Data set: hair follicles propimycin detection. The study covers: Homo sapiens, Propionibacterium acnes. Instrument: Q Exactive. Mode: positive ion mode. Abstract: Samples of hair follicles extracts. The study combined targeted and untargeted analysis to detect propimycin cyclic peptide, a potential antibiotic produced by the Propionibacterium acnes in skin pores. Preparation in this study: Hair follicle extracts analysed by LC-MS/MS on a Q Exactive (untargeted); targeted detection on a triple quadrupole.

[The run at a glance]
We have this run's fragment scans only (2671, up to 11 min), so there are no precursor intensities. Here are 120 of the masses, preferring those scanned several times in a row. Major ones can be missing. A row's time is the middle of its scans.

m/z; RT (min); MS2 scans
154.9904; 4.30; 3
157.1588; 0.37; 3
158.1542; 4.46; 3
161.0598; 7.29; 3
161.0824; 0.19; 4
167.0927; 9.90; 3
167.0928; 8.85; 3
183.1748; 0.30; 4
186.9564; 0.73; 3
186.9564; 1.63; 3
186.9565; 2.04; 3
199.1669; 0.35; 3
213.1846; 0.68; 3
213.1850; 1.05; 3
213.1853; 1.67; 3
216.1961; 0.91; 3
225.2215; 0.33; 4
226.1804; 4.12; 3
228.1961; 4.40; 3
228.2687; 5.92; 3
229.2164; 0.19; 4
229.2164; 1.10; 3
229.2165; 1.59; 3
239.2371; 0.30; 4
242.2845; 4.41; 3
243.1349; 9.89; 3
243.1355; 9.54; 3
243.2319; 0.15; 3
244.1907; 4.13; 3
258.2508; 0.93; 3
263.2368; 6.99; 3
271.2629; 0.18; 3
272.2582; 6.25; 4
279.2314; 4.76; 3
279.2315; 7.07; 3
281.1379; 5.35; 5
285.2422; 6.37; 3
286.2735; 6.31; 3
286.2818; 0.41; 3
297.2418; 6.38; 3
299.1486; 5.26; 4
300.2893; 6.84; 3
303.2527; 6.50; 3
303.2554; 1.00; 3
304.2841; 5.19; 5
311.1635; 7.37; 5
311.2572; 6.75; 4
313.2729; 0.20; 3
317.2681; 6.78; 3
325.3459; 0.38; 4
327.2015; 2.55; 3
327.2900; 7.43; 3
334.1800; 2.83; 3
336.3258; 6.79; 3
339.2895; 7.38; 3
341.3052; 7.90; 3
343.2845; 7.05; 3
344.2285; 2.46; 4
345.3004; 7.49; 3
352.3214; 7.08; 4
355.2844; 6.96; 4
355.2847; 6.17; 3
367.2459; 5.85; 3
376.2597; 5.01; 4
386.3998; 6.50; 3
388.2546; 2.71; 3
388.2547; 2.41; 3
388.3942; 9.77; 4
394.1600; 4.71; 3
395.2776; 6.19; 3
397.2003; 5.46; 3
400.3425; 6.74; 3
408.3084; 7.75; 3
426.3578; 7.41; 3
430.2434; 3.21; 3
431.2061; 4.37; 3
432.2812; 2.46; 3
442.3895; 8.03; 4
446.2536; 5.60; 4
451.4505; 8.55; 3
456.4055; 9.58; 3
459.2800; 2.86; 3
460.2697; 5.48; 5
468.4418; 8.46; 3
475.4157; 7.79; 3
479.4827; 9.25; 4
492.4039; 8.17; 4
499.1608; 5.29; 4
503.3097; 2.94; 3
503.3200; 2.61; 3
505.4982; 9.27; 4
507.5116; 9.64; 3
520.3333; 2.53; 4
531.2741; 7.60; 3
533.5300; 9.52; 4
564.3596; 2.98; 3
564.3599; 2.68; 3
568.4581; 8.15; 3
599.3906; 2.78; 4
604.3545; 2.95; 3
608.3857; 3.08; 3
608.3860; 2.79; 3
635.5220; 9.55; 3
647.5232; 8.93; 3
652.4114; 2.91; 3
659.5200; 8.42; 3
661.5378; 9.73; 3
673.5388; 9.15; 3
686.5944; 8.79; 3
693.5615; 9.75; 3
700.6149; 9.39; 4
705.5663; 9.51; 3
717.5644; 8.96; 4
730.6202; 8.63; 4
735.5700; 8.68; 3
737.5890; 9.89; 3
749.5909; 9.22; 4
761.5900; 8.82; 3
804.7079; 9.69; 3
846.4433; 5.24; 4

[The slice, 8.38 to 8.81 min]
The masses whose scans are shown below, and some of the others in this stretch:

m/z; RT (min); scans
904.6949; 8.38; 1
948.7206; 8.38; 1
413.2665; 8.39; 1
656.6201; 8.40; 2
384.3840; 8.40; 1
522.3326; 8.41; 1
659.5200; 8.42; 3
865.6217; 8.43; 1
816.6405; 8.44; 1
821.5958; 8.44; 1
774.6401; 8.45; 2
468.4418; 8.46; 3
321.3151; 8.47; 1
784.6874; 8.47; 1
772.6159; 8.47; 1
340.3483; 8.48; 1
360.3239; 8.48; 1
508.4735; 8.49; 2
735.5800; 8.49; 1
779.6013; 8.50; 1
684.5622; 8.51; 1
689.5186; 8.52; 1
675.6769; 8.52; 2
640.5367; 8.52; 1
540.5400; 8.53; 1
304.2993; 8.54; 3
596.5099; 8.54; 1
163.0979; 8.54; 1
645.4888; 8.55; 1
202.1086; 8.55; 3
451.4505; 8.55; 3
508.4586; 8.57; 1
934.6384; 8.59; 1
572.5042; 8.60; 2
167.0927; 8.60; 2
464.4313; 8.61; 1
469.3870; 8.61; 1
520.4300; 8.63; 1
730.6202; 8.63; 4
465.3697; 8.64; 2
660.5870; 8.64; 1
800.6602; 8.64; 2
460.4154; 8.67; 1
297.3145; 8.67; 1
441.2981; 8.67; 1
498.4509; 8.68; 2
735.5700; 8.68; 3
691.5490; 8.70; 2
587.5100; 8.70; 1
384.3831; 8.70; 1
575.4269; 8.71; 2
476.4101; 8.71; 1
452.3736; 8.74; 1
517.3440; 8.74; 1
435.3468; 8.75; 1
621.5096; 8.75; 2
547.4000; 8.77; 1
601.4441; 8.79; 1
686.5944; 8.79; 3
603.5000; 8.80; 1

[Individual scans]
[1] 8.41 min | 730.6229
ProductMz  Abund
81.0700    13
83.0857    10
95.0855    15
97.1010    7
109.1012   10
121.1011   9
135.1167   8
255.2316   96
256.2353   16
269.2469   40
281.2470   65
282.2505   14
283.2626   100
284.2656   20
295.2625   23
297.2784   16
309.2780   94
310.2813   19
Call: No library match. Ranked ion formulas (unconfirmed): C42H84NO8+ 0.20. By mass alone: 109.1012 C8H13+, 97.1010 C7H13+, 95.0855 C7H11+, 83.0857 C6H11+, 81.0700 C6H9+.

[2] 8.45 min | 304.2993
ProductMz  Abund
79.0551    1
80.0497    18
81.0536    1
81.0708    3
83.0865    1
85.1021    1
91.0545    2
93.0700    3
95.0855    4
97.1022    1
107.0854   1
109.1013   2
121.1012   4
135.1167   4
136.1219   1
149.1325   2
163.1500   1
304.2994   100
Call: Composition C21H38N+; not identified further. A better scan would help confirm this.
Assigned peaks:
- 79.0551 = C6H7+
- 80.0497 = C5H6N+
- 81.0708 = C6H9+
- 83.0865 = C6H11+
- 85.1021 = C6H13+
- 91.0545 = C7H7+
- 93.0700 = C7H9+
- 95.0855 = C7H11+
- 97.1022 = C7H13+
- 107.0854 = C8H11+
- 109.1013 = C8H13+
- 149.1325 = C11H17+
- 304.2994 = C21H38N+ precursor

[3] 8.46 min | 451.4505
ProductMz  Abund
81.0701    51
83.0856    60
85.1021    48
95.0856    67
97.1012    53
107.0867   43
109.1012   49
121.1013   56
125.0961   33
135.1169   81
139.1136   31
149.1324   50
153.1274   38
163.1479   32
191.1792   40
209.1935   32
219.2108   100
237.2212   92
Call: Tentative composition C30H59O2+.
Assigned peaks:
- 81.0701 = C6H9+
- 83.0856 = C6H11+
- 85.1021 = C6H13+
- 95.0856 = C7H11+
- 97.1012 = C7H13+
- 109.1012 = C8H13+
- 125.0961 = C8H13O+
- 149.1324 = C11H17+
- 153.1274 = C10H17O+
- 163.1479 = C12H19+
- 191.1792 = C14H23+
- 219.2108 = C16H27+
- 237.2212 = C16H29O+

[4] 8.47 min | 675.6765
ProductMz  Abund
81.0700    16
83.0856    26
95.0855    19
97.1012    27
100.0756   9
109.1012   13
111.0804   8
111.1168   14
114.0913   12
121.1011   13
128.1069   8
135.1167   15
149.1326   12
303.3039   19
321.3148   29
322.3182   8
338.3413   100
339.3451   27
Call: Tentatively the lipid FA 22:1 amide (C22H43NO, [2M+H]+). Another ion of the same compound would help confirm this.
Assigned peaks:
- 81.0700 = C6H9+
- 83.0856 = C6H11+
- 95.0855 = C7H11+
- 97.1012 = C7H13+
- 100.0756 = C5H10NO+
- 109.1012 = C8H13+
- 111.0804 = C7H11O+
- 111.1168 = C8H15+
- 114.0913 = C6H12NO+
- 128.1069 = C7H14NO+
- 149.1326 = C11H17+
- 303.3039 = C22H39+
- 321.3148 = C22H41O+
- 338.3413 = C22H44NO+

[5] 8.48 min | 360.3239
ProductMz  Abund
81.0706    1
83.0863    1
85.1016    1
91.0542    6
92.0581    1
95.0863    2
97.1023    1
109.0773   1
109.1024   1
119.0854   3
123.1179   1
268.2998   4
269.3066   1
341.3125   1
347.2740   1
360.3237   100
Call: Appears at about the same time as scan 4, and the two masses fit one molecule, C22H43NO, as [2M+H]+ there and [M+Na]+ here. Tentatively the lipid FA 22:1 amide (C22H43NO, [M+Na]+). Another ion of the same compound would help confirm this.
Assigned peaks:
- 81.0706 = C6H9+
- 83.0863 = C6H11+
- 85.1016 = C6H13+
- 91.0542 = C7H7+
- 95.0863 = C7H11+
- 97.1023 = C7H13+
- 119.0854 = C9H11+
- 268.2998 = C18H38N+ (C4H5NaO lost)
- 360.3237 = C22H43NNaO+ precursor

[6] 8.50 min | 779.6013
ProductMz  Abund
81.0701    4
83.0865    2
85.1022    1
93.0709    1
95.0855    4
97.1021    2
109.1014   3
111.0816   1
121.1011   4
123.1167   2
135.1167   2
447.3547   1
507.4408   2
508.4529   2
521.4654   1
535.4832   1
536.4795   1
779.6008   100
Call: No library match. Formula: undetermined. By mass alone: 109.1014 C8H13+, 97.1021 C7H13+, 95.0855 C7H11+, 93.0709 C7H9+, 85.1022 C6H13+, 83.0865 C6H11+, 81.0701 C6H9+.

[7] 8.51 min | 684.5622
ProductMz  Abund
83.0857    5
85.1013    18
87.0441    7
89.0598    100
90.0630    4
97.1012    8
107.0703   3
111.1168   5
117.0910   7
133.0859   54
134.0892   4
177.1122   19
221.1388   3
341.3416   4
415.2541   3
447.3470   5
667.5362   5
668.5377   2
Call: Tentatively CCCCCCCCCCCCCCCCCCOCCOCCOCCOCCOCCOCCOCCOCCOCCO or a related isomer (C36H74O10, [M+NH4]+). Likely class: Organooxygen compounds.
Assigned peaks:
- 83.0857 = C6H11+
- 85.1013 = C6H13+
- 87.0441 = C4H7O2+
- 97.1012 = C7H13+
- 111.1168 = C8H15+
- 117.0910 = C6H13O2+
- 667.5362 = C36H75O10+ (NH3 lost)

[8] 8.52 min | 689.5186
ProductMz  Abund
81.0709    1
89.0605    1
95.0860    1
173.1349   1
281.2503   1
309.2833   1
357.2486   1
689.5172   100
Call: Appears at about the same time as scan 7, and together they fit one molecule, C36H74O10, as [M+NH4]+ there and [M+Na]+ here. That would make the ion C36H74NaO10+.

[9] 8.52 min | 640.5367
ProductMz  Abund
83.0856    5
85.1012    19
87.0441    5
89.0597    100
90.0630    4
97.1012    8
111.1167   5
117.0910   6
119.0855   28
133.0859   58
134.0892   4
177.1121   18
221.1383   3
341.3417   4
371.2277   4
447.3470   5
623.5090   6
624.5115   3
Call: Tentatively CCCCCCCCCCCCCCCCCCOCCOCCOCCOCCOCCOCCOCCOCCO or a related isomer (C34H70O9, [M+NH4]+).
Assigned peaks:
- 83.0856 = C6H11+
- 85.1012 = C6H13+
- 87.0441 = C4H7O2+
- 97.1012 = C7H13+
- 111.1167 = C8H15+
- 117.0910 = C6H13O2+
- 119.0855 = C9H11+
- 341.3417 = C22H45O2+
- 371.2277 = C16H35O9+
- 623.5090 = C34H71O9+ (NH3 lost)

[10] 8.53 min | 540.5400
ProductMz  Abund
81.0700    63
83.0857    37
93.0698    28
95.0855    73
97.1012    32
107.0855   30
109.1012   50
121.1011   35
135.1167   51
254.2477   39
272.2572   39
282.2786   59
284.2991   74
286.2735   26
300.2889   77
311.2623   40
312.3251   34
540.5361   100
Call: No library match. Formula: undetermined. By mass alone: 109.1012 C8H13+, 107.0855 C8H11+, 97.1012 C7H13+, 95.0855 C7H11+, 93.0698 C7H9+, 83.0857 C6H11+, 81.0700 C6H9+.

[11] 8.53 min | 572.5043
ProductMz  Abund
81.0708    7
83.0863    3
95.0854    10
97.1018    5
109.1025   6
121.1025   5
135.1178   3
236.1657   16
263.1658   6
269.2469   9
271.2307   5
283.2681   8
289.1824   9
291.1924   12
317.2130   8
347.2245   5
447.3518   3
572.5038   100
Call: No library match. Formula: undetermined. By mass alone: 97.1018 C7H13+, 95.0854 C7H11+, 83.0863 C6H11+, 81.0708 C6H9+.

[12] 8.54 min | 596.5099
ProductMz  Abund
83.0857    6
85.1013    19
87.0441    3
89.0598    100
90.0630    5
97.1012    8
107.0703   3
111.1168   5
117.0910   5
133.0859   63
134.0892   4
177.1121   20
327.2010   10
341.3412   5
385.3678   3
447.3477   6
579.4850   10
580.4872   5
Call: C32H70NO8+; most likely C32H66O8 as [M+NH4]+. No structure assigned.
Assigned peaks:
- 83.0857 = C6H11+
- 85.1013 = C6H13+
- 97.1012 = C7H13+
- 111.1168 = C8H15+
- 117.0910 = C6H13O2+
- 327.2010 = C14H31O8+
- 579.4850 = C32H67O8+ (NH3 lost)
Structure candidates for C32H66O8 [M+NH4]+, most likely first:
- 0.51 CCCCCCCCCCCCCCCCCCOCCOCCOCCOCCOCCOCCOCCO
- 0.49 something else

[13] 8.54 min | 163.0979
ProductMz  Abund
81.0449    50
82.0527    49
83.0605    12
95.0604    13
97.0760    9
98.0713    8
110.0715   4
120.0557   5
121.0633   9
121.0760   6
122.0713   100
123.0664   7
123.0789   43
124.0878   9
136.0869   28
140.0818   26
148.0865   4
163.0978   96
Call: Composition C8H11N4+; not identified further.
Assigned peaks:
- 81.0449 = C4H5N2+ (C4H6N2 lost)
- 83.0605 = C4H7N2+ (C4H4N2 lost)
- 95.0604 = C5H7N2+ (C3H4N2 lost)
- 97.0760 = C5H9N2+ (C3H2N2 lost)
- 98.0713 = C4H8N3+ (C4H3N lost)
- 120.0557 = C6H6N3+ (C2H5N lost)
- 121.0760 = C7H9N2+ (CH2N2 lost)
- 122.0713 = C6H8N3+ (C2H3N lost)
- 123.0664 = C5H7N4+ (C3H4 lost)
- 123.0789 = C6H9N3+•
- 124.0878 = C6H10N3+ (C2HN lost)
- 136.0869 = C7H10N3+ (HCN lost)
- 163.0978 = C8H11N4+ precursor

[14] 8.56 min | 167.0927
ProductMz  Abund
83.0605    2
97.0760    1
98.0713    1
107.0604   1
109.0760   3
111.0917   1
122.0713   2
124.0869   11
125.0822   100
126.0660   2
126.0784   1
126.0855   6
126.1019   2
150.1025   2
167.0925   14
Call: C7H11N4O+; most likely C7H10N4O as [M+H]+. No structure assigned.
Assigned peaks:
- 124.0869 = C6H10N3+ (HNCO lost)
- 125.0822 = C5H9N4+ (C2H2O lost)
- 167.0925 = C7H11N4O+ precursor
Structure candidates for C7H10N4O [M+H]+, most likely first:
- 0.06 CC(=O)Nc1nc(C)nc(C)n1 (in silico)
- 0.05 CC(=O)Nc1nnc(C)c(C)n1 (in silico)
- 0.04 N-[6-(methylamino)pyrimidin-4-yl]acetamide, CNc1cc(NC(C)=O)ncn1
- 0.85 something else

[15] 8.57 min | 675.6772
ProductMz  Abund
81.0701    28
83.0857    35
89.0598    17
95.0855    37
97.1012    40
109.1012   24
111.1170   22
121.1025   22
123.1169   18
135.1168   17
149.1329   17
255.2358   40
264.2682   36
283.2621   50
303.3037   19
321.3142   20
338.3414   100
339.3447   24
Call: Tentatively the lipid FA 22:1 amide (C22H43NO, [2M+H]+). Another ion of the same compound would help confirm this.
Assigned peaks:
- 81.0701 = C6H9+
- 83.0857 = C6H11+
- 95.0855 = C7H11+
- 97.1012 = C7H13+
- 109.1012 = C8H13+
- 111.1170 = C8H15+
- 149.1329 = C11H17+
- 264.2682 = C18H34N+
- 283.2621 = C18H35O2+
- 303.3037 = C22H39+
- 321.3142 = C22H41O+
- 338.3414 = C22H44NO+

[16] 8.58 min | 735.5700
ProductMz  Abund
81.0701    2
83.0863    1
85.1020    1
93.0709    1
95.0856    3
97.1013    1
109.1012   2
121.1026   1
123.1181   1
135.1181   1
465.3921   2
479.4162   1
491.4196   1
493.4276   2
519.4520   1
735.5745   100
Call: Tentatively Tocoretinate, CC(C=CC1=C(C)CCCC1(C)C)=CC=CC(C)=CC(=O)Oc1c(C)c(C)c2c(c1C)CCC(C)(CCCC(C)CCCC(C)CCCC(C)C)O2 or a related isomer (C49H76O3, [M+Na]+).
Assigned peaks:
- 81.0701 = C6H9+
- 83.0863 = C6H11+
- 85.1020 = C6H13+
- 93.0709 = C7H9+
- 95.0856 = C7H11+
- 97.1013 = C7H13+
- 109.1012 = C8H13+
- 491.4196 = C33H56NaO+
- 519.4520 = C35H60NaO+
- 735.5745 = C49H76NaO3+ precursor
Structure candidates for C49H76O3 [M+Na]+, most likely first:
- 0.14 Tocoretinate, CC(C=CC1=C(C)CCCC1(C)C)=CC=CC(C)=CC(=O)Oc1c(C)c(C)c2c(c1C)CCC(C)(CCCC(C)CCCC(C)CCCC(C)C)O2
- 0.86 something else

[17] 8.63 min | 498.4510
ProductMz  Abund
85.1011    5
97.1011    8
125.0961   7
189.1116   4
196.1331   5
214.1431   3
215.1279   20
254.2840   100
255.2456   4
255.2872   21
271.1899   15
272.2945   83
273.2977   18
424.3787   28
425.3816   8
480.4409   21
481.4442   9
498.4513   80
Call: Composition C30H60NO4+; not identified further.
Assigned peaks:
- 85.1011 = C6H13+
- 97.1011 = C7H13+
- 125.0961 = C8H13O+
- 189.1116 = C9H17O4+
- 196.1331 = C11H18NO2+
- 215.1279 = C11H19O4+
- 254.2840 = C17H36N+
- 271.1899 = C15H27O4+
- 272.2945 = C17H38NO+
- 424.3787 = C26H50NO3+ (C4H10O lost)
- 480.4409 = C30H58NO3+ (H2O lost)
- 498.4513 = C30H60NO4+ precursor

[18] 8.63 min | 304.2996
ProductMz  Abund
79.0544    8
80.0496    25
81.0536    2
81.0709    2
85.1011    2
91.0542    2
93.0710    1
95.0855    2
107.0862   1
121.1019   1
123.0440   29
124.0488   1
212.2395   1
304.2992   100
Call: Composition C21H38N+; not identified further.
Assigned peaks:
- 79.0544 = C6H7+
- 80.0496 = C5H6N+
- 81.0709 = C6H9+
- 85.1011 = C6H13+
- 91.0542 = C7H7+
- 93.0710 = C7H9+
- 95.0855 = C7H11+
- 304.2992 = C21H38N+ precursor

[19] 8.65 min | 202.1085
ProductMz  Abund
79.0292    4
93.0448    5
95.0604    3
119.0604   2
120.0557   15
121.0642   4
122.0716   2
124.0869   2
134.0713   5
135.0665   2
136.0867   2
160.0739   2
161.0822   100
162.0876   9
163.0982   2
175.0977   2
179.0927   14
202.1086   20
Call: Composition C10H12N5+; not identified further.
Assigned peaks:
- 93.0448 = C5H5N2+
- 120.0557 = C6H6N3+ (C4H6N2 lost)
- 134.0713 = C7H8N3+ (C3H4N2 lost)
- 161.0822 = C8H9N4+ (C2H3N lost)
- 202.1086 = C10H12N5+ precursor

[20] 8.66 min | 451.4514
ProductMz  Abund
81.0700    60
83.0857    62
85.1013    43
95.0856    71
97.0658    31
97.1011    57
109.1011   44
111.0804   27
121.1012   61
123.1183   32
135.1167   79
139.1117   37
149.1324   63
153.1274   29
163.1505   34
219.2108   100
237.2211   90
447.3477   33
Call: Tentative composition C30H59O2+.
Assigned peaks:
- 81.0700 = C6H9+
- 83.0857 = C6H11+
- 85.1013 = C6H13+
- 95.0856 = C7H11+
- 97.0658 = C6H9O+
- 97.1011 = C7H13+
- 109.1011 = C8H13+
- 111.0804 = C7H11O+
- 139.1117 = C9H15O+
- 149.1324 = C11H17+
- 153.1274 = C10H17O+
- 219.2108 = C16H27+
- 237.2211 = C16H29O+

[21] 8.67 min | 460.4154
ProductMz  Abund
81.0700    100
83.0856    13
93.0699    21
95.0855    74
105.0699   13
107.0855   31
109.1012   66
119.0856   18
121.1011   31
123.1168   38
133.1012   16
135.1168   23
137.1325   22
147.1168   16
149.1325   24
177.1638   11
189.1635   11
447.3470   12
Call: C30H54NO2+; most likely C30H50O2 as [M+NH4]+. No structure assigned. Likely class: Prenol lipids.
Assigned peaks:
- 81.0700 = C6H9+
- 83.0856 = C6H11+
- 93.0699 = C7H9+
- 95.0855 = C7H11+
- 105.0699 = C8H9+
- 107.0855 = C8H11+
- 109.1012 = C8H13+
- 119.0856 = C9H11+
- 133.1012 = C10H13+
- 137.1325 = C10H17+
- 147.1168 = C11H15+
- 149.1325 = C11H17+
- 177.1638 = C13H21+
- 189.1635 = C14H21+
Structure candidates for C30H50O2 [M+NH4]+, most likely first:
- 0.20 diepoxysqualene, CC(=CCCC=C(C)CCC=C(C)CCC1OC1(C)C)CCC=C(C)CCC1OC1(C)C
- 0.03 CC(=CCCC=C(C)CCC1OC1(C)C)CCC=C(C)CCC=C(C)CCC1OC1(C)C
- 0.77 something else

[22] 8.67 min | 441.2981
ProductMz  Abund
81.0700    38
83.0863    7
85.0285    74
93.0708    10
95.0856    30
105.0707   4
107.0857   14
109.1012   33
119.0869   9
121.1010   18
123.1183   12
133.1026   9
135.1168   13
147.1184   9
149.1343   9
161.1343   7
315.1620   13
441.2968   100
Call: C26H42NaO4+; most likely C26H42O4 as [M+Na]+. No structure assigned. Another ion of the same compound would help confirm this.
Assigned peaks:
- 81.0700 = C6H9+
- 83.0863 = C6H11+
- 85.0285 = C4H5O2+
- 93.0708 = C7H9+
- 95.0856 = C7H11+
- 105.0707 = C8H9+
- 107.0857 = C8H11+
- 109.1012 = C8H13+
- 441.2968 = C26H42NaO4+ precursor

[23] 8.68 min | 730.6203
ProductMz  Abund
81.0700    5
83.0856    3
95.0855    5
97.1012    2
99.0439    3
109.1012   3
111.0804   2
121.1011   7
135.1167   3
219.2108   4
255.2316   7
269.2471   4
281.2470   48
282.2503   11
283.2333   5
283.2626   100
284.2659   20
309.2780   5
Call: Elutes with scan 16, and together they fit one molecule, C49H76O3, as [M+Na]+ there and [M+NH4]+ here. From this scan alone: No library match. Ranked ion formulas (unconfirmed): C42H84NO8+ 0.46. By mass alone: 95.0855 C7H11+, 81.0700 C6H9+.

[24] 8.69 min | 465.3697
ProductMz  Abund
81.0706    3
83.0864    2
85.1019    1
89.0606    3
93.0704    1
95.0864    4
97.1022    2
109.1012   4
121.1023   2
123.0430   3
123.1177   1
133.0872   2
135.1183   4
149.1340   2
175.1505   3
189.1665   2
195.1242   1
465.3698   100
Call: Appears at about the same time as scan 21, and the two masses fit one molecule, C30H50O2, as [M+NH4]+ there and [M+Na]+ here. That would make the ion C30H50NaO2+.
Assigned peaks:
- 81.0706 = C6H9+
- 83.0864 = C6H11+
- 85.1019 = C6H13+
- 93.0704 = C7H9+
- 95.0864 = C7H11+
- 97.1022 = C7H13+
- 109.1012 = C8H13+
- 465.3698 = C30H50NaO2+ precursor

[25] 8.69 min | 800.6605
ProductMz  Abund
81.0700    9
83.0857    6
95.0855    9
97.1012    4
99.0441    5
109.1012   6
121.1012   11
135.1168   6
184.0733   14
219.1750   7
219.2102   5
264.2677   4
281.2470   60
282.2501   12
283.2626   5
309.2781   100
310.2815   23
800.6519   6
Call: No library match. Formula: undetermined. By mass alone: 109.1012 C8H13+, 95.0855 C7H11+, 83.0857 C6H11+, 81.0700 C6H9+.

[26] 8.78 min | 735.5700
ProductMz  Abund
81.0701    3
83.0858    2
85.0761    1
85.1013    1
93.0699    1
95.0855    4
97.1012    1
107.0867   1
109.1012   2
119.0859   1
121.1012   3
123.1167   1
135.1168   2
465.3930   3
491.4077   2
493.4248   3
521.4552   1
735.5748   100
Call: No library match. Formula: undetermined. By mass alone: 119.0859 C9H11+, 109.1012 C8H13+, 97.1012 C7H13+, 95.0855 C7H11+, 93.0699 C7H9+, 85.1013 C6H13+, 85.0761 C4H9N2+, 83.0858 C6H11+, 81.0701 C6H9+.

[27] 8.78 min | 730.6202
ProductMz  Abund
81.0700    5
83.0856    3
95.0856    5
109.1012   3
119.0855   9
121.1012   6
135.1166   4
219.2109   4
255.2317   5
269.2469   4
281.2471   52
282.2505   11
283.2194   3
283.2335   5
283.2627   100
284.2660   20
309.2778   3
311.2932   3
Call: Elutes with scan 16, and the two masses fit one molecule, C49H76O3, as [M+Na]+ there and [M+NH4]+ here. Going by this scan only: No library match. Ranked ion formulas (unconfirmed): C42H84NO8+ 0.49. By mass alone: 119.0855 C9H11+.

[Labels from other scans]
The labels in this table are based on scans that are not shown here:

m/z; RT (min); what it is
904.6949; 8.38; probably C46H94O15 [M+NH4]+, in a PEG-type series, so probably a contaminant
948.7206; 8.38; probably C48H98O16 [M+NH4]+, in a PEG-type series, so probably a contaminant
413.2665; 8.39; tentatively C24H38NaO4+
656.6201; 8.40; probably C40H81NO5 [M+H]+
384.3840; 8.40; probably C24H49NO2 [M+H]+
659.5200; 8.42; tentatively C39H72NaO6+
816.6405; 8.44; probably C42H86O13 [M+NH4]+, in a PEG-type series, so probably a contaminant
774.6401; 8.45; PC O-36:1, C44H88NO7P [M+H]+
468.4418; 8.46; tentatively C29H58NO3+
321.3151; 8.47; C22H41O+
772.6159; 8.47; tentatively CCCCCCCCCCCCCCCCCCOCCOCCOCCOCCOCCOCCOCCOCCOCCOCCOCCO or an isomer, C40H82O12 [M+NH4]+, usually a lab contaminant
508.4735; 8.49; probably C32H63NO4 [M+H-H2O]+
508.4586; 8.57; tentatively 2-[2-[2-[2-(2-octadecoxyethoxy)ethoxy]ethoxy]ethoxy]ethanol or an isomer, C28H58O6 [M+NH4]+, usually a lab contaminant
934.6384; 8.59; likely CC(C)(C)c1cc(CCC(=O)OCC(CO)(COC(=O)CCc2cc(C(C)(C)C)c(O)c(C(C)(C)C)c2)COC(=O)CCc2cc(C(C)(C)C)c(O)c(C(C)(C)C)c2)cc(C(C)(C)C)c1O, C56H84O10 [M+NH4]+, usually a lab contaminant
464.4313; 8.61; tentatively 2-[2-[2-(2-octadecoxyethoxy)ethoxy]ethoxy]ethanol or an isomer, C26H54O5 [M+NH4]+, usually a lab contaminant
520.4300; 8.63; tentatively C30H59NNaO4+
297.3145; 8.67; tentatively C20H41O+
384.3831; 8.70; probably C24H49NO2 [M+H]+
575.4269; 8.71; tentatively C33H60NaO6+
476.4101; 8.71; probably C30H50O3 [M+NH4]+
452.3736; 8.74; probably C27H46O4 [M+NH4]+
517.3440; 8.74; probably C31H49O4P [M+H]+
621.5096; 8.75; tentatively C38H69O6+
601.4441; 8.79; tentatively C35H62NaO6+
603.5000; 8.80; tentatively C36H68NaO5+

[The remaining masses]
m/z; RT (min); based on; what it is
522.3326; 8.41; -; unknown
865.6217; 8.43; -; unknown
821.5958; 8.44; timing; probably [M+Na]+ of the molecule that gives 816.6405 (C42H86O13), in a PEG-type series, so probably a contaminant
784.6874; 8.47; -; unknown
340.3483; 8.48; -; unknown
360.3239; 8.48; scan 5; tentatively FA 22:1 amide, C22H43NO [M+Na]+, usually a lab contaminant
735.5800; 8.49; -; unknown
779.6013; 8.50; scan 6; unknown
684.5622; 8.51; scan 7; tentatively CCCCCCCCCCCCCCCCCCOCCOCCOCCOCCOCCOCCOCCOCCOCCO or an isomer, C36H74O10 [M+NH4]+, usually a lab contaminant
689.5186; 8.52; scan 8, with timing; probably [M+Na]+ of the molecule that gives 684.5622 (C36H74O10), usually a lab contaminant
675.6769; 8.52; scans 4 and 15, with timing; probably [2M+H]+ of the molecule that gives 360.3239 (tentatively FA 22:1 amide), usually a lab contaminant
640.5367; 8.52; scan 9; tentatively CCCCCCCCCCCCCCCCCCOCCOCCOCCOCCOCCOCCOCCOCCO or an isomer, C34H70O9 [M+NH4]+, usually a lab contaminant
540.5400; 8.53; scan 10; unknown
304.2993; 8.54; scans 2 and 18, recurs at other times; probably C21H38N+ (perhaps background, or a peak's tail)
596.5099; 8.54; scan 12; probably C32H66O8 [M+NH4]+, in a PEG-type series, so probably a contaminant
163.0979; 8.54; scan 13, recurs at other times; C8H11N4+ (perhaps background, or a peak's tail)
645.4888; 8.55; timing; probably [M+Na]+ of the molecule that gives 640.5367 (tentatively CCCCCCCCCCCCCCCCCCOCCOCCOCCOCCOCCOCCOCCOCCO or an isomer), usually a lab contaminant
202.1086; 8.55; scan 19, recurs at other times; C10H12N5+ (perhaps background, or a peak's tail)
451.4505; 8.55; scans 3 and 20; tentatively C30H59O2+
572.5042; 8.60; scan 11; unknown
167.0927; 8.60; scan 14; probably C7H10N4O [M+H]+
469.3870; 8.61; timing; probably [M+Na]+ of the molecule that gives 464.4313 (C26H54O5), usually a lab contaminant
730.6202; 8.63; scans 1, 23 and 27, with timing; probably [M+NH4]+ of the molecule that gives 735.5700 (tentatively Tocoretinate or an isomer)
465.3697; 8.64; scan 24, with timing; probably [M+Na]+ of the molecule that gives 460.4154 (C30H50O2)
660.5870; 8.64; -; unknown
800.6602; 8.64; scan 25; unknown
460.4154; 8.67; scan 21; probably C30H50O2 [M+NH4]+
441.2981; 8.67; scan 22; probably C26H42O4 [M+Na]+
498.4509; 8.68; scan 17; C30H60NO4+
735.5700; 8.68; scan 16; tentatively Tocoretinate or an isomer, C49H76O3 [M+Na]+
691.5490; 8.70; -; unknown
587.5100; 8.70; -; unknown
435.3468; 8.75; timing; probably [M+H]+ of the molecule that gives 452.3736 (C27H46O4)
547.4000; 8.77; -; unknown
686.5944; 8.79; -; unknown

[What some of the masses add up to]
- At 8.44 min, 2 masses probably come from one molecule, C42H86O13, in a PEG-type series, so probably a contaminant: 816.6405 [M+NH4]+ and 821.5958 [M+Na]+.
- At 8.48 min, 2 masses probably come from one molecule, tentatively FA 22:1 amide (C22H43NO), usually a lab contaminant: 360.3239 [M+Na]+ and 675.6769 [2M+H]+.
- At 8.51 min, 2 masses probably come from one molecule, tentatively CCCCCCCCCCCCCCCCCCOCCOCCOCCOCCOCCOCCOCCOCCOCCO or an isomer (C36H74O10), usually a lab contaminant: 684.5622 [M+NH4]+ and 689.5186 [M+Na]+.
- At 8.52 min, 2 masses probably come from one molecule, tentatively CCCCCCCCCCCCCCCCCCOCCOCCOCCOCCOCCOCCOCCOCCO or an isomer (C34H70O9), usually a lab contaminant: 640.5367 [M+NH4]+ and 645.4888 [M+Na]+.
- At 8.61 min, 2 masses probably come from one molecule, tentatively 2-[2-[2-(2-octadecoxyethoxy)ethoxy]ethoxy]ethanol or an isomer (C26H54O5), usually a lab contaminant: 464.4313 [M+NH4]+ and 469.3870 [M+Na]+.
- At 8.67 min, 2 masses probably come from one molecule, C30H50O2: 460.4154 [M+NH4]+ and 465.3697 [M+Na]+.
- At 8.68 min, 2 masses probably come from one molecule, tentatively Tocoretinate or an isomer (C49H76O3): 735.5700 [M+Na]+ and 730.6202 [M+NH4]+.
- At 8.74 min, 2 masses probably come from one molecule, C27H46O4: 452.3736 [M+NH4]+ and 435.3468 [M+H]+.